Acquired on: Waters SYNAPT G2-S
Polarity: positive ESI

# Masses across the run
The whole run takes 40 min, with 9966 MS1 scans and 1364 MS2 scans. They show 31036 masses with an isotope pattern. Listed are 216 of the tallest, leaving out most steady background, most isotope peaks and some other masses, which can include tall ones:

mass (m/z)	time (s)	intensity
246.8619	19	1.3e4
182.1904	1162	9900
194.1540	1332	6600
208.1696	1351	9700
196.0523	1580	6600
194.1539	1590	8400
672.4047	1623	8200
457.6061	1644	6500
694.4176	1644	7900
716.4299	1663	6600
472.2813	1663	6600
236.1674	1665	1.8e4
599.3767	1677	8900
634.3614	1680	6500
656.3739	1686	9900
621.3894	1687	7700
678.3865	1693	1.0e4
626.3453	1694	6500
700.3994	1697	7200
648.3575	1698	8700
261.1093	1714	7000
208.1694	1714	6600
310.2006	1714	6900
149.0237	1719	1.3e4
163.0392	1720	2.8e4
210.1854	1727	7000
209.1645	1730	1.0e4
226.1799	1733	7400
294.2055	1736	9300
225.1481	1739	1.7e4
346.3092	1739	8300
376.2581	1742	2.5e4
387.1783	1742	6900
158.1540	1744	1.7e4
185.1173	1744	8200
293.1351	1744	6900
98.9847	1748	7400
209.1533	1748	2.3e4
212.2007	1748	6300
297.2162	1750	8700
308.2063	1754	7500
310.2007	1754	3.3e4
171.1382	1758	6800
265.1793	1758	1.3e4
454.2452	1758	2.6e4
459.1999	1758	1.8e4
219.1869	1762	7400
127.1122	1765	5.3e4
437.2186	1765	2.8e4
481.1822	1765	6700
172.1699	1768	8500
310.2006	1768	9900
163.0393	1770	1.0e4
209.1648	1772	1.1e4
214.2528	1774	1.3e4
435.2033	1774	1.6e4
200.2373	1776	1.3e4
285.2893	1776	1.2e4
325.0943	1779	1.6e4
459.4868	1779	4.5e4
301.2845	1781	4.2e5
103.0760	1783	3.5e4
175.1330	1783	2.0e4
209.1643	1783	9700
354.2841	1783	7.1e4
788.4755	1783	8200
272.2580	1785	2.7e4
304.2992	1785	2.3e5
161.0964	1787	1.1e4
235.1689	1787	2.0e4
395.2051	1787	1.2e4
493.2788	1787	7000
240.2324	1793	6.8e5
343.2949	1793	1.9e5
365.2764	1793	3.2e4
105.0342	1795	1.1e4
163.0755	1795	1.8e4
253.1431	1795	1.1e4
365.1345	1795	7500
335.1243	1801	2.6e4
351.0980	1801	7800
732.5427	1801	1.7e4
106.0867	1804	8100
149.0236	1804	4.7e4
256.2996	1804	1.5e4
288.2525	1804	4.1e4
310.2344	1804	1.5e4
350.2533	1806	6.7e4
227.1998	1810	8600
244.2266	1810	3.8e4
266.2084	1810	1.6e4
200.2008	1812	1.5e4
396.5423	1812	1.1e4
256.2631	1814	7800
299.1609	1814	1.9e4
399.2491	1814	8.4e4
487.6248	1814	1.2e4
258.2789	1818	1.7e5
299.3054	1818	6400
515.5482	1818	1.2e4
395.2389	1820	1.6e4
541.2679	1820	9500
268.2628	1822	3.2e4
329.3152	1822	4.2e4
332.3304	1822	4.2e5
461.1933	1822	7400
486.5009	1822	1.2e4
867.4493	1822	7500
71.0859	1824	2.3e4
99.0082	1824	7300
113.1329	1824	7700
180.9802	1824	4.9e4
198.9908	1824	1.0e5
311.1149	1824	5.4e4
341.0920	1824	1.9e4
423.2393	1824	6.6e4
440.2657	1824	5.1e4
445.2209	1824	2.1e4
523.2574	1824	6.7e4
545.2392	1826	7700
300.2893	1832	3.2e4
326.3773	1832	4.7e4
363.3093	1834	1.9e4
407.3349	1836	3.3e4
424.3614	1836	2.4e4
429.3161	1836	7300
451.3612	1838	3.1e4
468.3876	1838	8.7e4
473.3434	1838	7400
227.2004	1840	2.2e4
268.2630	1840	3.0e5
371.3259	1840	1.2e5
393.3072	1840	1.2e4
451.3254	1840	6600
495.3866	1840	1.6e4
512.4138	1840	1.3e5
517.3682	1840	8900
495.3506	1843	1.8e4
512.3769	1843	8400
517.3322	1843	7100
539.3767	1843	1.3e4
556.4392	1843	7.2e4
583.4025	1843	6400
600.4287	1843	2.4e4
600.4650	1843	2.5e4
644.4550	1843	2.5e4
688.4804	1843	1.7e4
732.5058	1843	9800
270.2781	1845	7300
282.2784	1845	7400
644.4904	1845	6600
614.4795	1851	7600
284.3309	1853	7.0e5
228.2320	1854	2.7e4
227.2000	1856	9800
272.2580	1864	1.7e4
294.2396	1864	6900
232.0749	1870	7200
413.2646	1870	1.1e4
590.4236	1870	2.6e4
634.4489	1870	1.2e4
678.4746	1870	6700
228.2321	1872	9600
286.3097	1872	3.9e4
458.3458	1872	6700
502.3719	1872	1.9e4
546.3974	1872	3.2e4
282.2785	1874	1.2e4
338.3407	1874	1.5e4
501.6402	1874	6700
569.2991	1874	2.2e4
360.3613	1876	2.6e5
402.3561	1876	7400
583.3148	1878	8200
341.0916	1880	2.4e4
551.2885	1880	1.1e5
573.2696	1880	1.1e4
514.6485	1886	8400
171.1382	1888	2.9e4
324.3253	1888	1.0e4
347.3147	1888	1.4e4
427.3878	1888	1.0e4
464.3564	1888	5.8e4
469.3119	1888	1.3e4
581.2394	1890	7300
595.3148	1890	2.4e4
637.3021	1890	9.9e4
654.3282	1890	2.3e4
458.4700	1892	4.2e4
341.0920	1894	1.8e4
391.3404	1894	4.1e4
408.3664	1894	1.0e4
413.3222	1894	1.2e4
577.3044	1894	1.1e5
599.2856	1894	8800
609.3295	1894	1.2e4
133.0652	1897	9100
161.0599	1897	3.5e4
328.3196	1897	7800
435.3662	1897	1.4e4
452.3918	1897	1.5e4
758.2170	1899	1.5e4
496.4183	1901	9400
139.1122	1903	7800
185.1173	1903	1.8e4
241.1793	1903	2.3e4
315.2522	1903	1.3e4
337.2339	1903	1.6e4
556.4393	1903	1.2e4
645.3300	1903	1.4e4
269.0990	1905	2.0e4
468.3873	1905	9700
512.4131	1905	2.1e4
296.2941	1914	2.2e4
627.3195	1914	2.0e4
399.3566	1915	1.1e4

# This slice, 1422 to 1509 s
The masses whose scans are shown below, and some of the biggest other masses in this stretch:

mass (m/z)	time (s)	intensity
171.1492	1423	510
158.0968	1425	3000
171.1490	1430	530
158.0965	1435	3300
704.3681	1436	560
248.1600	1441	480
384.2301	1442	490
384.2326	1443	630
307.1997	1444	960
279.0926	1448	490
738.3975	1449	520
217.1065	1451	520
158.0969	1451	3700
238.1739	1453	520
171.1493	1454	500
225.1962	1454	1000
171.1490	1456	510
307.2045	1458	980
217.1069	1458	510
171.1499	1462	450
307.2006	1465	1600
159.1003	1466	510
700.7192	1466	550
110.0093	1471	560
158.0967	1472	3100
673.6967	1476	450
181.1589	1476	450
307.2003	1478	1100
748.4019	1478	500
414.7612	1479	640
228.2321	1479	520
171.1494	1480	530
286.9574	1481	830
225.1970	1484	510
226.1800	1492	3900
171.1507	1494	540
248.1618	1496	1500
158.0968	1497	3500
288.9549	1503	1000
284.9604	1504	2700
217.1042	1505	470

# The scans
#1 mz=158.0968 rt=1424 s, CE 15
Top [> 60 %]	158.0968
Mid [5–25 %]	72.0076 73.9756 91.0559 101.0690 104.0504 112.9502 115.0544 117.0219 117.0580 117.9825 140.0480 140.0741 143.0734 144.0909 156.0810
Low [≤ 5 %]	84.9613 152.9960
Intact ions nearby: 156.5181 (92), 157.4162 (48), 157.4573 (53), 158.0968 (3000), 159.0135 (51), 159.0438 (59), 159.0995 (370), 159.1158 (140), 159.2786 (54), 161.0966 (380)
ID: Best ion formula, uncertain: C11H12N+.

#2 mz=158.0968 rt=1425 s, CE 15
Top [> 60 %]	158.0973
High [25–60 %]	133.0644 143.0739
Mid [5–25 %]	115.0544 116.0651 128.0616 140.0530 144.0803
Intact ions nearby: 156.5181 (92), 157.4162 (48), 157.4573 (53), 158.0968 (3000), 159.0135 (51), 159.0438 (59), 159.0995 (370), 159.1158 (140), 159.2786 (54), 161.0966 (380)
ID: Likely formula C11H11N ([M+H]+, ion C11H12N+).
Fragment ions: 158.0973: C11H12N+ (precursor); 144.0803: C10H10N+ (loss of CH2); 115.0544: C9H7+ (loss of C2H5N)
Candidates, with the chance of each: N-methylnaphthalen-1-amine, CNc1cccc2ccccc12 as [M+H]+, p=0.16; N-methylnaphthalen-2-amine, CNc1ccc2ccccc2c1 as [M+H]+, p=0.09; 1,2-dimethylisoquinolin-2-ium, Cc1c2ccccc2cc[n+]1C as [M]+, p=0.05; none of these, p=0.70

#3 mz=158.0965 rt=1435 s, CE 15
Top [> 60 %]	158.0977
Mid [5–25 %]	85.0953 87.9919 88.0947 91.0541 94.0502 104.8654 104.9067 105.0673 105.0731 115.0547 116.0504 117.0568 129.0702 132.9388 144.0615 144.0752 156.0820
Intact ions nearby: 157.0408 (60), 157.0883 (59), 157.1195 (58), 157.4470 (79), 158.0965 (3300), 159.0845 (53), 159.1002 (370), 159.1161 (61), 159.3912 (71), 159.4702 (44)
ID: Composition C11H12N+; not identified further. This scan alone may not settle the call.

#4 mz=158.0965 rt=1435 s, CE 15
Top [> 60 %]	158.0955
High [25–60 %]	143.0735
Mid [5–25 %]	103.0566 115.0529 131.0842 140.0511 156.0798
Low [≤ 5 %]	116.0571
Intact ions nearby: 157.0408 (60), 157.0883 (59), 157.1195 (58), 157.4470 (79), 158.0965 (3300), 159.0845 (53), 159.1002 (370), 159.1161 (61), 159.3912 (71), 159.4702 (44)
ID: Likely formula C11H11N ([M+H]+, ion C11H12N+).
Fragment ions: 158.0955: C11H12N+ (precursor); 131.0842: C10H11+ (loss of HCN); 115.0529: C9H7+ (loss of C2H5N)
Candidates for C11H11N [M+H]+, with the chance of each: 2,6-Dimethylquinoline, Cc1ccc2nc(C)ccc2c1, p=0.13; none of these, p=0.87

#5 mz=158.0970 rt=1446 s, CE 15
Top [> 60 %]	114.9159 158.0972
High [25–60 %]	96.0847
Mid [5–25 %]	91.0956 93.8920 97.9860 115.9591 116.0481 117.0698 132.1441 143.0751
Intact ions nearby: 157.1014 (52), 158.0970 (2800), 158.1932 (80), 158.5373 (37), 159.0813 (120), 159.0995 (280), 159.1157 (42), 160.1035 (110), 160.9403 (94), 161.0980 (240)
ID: Composition C11H12N+; not identified further. This scan alone may not settle the call. Some main peaks are unassigned, so the spectrum may be mixed.

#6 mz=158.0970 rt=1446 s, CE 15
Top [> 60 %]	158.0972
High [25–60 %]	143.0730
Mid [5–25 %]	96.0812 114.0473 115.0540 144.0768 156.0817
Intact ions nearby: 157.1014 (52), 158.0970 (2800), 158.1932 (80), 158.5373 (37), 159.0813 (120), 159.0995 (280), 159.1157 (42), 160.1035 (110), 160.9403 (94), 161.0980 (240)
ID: Likely formula C11H11N ([M+H]+, ion C11H12N+).
Fragment ions: 158.0972: C11H12N+ (precursor); 115.0540: C9H7+ (loss of C2H5N)
Candidates for C11H11N [M+H]+, with the chance of each: 2,6-Dimethylquinoline, Cc1ccc2nc(C)ccc2c1, p=0.15; none of these, p=0.85

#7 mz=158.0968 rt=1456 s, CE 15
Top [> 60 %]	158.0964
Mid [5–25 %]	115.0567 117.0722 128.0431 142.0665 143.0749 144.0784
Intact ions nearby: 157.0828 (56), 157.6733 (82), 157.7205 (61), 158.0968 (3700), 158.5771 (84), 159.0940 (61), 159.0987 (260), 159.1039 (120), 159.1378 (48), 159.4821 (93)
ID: Composition C11H12N+; not identified further. This scan alone may not settle the call.

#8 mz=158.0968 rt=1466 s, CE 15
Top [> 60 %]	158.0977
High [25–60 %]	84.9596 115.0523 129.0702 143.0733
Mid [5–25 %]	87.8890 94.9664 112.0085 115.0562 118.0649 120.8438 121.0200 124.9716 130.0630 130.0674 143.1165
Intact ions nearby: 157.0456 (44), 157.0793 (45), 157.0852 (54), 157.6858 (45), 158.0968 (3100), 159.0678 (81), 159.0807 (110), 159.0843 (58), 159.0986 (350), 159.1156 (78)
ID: Composition C11H12N+; not identified further. This scan alone may not settle the call.

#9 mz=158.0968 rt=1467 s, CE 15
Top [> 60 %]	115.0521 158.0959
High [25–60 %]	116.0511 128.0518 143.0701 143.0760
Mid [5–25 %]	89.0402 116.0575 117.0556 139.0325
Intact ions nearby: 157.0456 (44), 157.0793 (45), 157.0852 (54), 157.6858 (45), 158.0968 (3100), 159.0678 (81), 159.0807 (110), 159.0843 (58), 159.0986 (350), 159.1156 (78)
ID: Composition C11H12N+; not identified further.

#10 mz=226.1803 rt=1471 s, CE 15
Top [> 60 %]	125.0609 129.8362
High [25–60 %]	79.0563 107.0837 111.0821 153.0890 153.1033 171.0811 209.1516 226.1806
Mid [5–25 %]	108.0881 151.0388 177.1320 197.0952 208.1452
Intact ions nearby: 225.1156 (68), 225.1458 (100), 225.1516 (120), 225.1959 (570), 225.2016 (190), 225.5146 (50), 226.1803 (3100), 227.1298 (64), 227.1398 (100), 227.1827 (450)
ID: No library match. No formula scored well. Neutral losses: NH3 to 209.1516. Fragments with one fitting formula: 153.1033 C8H13N2O+, 125.0609 C7H9O2+.

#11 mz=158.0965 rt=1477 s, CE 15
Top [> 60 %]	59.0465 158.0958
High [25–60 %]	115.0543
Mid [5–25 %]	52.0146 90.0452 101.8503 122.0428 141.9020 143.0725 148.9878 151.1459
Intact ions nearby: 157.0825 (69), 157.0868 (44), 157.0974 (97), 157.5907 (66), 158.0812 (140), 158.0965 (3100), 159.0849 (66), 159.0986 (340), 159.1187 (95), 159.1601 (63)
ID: Composition C11H12N+; not identified further. This scan alone may not settle the call.

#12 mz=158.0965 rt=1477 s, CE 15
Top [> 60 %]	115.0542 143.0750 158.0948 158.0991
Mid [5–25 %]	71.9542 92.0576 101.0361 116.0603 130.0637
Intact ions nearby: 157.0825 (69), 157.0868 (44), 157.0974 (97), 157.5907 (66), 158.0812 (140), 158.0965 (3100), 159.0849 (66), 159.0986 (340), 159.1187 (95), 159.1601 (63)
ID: Composition C11H12N+; not identified further. This scan alone may not settle the call.

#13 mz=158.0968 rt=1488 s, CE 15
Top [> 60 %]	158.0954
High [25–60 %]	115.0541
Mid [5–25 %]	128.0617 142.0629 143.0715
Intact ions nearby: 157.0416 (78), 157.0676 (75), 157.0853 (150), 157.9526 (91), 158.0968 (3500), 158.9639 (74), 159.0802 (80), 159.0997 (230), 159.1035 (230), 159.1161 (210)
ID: Likely formula C11H11N ([M+H]+, ion C11H12N+).
Fragment ions: 158.0954: C11H12N+ (precursor); 142.0629: C10H8N+ (loss of CH4); 115.0541: C9H7+ (loss of C2H5N)
Candidates for C11H11N [M+H]+, with the chance of each: 2,6-Dimethylquinoline, Cc1ccc2nc(C)ccc2c1, p=0.32; 2,4-dimethylquinoline, Cc1cc(C)c2ccccc2n1, p=0.08; none of these, p=0.60

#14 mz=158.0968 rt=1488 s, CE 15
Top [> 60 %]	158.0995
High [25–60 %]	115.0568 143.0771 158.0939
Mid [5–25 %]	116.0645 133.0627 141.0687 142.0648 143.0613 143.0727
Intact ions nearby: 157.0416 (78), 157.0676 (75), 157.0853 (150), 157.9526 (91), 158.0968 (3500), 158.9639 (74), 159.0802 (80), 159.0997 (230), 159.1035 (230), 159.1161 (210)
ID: Likely formula C11H11N ([M+H]+, ion C11H12N+).

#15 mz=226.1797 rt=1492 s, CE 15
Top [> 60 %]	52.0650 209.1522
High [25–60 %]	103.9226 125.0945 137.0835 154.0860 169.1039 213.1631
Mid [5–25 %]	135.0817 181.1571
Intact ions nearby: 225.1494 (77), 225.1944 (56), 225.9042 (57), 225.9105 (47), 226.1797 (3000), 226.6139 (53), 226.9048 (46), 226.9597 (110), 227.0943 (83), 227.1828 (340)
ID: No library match. No formula scored well. Neutral losses: NH3 to 209.1522, CH3NO to 181.1571.

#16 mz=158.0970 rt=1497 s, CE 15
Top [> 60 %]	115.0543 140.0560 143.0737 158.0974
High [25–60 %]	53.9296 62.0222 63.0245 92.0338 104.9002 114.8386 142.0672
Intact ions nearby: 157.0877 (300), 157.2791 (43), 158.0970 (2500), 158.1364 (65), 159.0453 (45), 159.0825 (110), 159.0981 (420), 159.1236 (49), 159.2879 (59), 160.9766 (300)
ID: Likely formula C11H11N ([M+H]+, ion C11H12N+).

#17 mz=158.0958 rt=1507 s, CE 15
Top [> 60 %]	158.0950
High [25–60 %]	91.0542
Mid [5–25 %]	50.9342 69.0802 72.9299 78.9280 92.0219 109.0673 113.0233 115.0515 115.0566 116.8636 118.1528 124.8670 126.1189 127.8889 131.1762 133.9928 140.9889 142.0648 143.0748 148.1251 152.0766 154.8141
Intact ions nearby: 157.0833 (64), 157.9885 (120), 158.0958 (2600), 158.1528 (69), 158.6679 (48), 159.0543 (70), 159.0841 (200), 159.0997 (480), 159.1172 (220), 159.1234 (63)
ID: Composition C11H12N+; not identified further. This scan alone may not settle the call. Some main peaks are unassigned, so the spectrum may be mixed.

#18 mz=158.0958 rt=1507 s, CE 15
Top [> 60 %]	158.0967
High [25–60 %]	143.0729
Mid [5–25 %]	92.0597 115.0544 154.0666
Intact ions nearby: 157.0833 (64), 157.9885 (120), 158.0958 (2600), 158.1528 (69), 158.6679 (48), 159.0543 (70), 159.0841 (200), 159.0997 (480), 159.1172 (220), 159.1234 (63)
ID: Likely formula C11H11N ([M+H]+, ion C11H12N+).
Fragment ions: 158.0967: C11H12N+ (precursor); 115.0544: C9H7+ (loss of C2H5N)
Candidates for C11H11N [M+H]+, with the chance of each: 2,6-Dimethylquinoline, Cc1ccc2nc(C)ccc2c1, p=0.26; none of these, p=0.74

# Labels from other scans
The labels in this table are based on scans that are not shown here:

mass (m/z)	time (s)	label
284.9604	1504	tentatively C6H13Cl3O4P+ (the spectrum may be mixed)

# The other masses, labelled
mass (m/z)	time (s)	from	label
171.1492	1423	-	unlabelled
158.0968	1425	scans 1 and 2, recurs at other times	probably C11H11N [M+H]+ (perhaps background, or a peak's tail)
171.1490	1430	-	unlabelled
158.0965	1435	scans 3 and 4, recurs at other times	probably C11H11N [M+H]+ (perhaps background, or a peak's tail)
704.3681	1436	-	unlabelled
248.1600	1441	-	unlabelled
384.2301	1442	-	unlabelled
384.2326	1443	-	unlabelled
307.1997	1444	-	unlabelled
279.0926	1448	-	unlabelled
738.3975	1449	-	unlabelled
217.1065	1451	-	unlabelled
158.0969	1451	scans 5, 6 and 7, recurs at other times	probably C11H11N [M+H]+ (perhaps background, or a peak's tail)
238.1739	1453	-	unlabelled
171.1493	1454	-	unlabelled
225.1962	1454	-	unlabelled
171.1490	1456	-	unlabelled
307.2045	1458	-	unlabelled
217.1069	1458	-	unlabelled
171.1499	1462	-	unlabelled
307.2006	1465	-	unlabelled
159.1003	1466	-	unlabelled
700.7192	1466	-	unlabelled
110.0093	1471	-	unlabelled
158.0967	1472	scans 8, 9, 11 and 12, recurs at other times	probably C11H12N+ (perhaps background, or a peak's tail)
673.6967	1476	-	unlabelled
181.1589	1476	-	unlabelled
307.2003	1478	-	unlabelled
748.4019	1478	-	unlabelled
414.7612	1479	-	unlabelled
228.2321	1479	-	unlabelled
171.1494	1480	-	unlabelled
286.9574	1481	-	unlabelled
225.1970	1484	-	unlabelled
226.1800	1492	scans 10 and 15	unlabelled
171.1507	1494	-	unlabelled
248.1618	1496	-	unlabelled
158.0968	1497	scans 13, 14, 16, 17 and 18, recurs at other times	probably C11H11N [M+H]+ (perhaps background, or a peak's tail)
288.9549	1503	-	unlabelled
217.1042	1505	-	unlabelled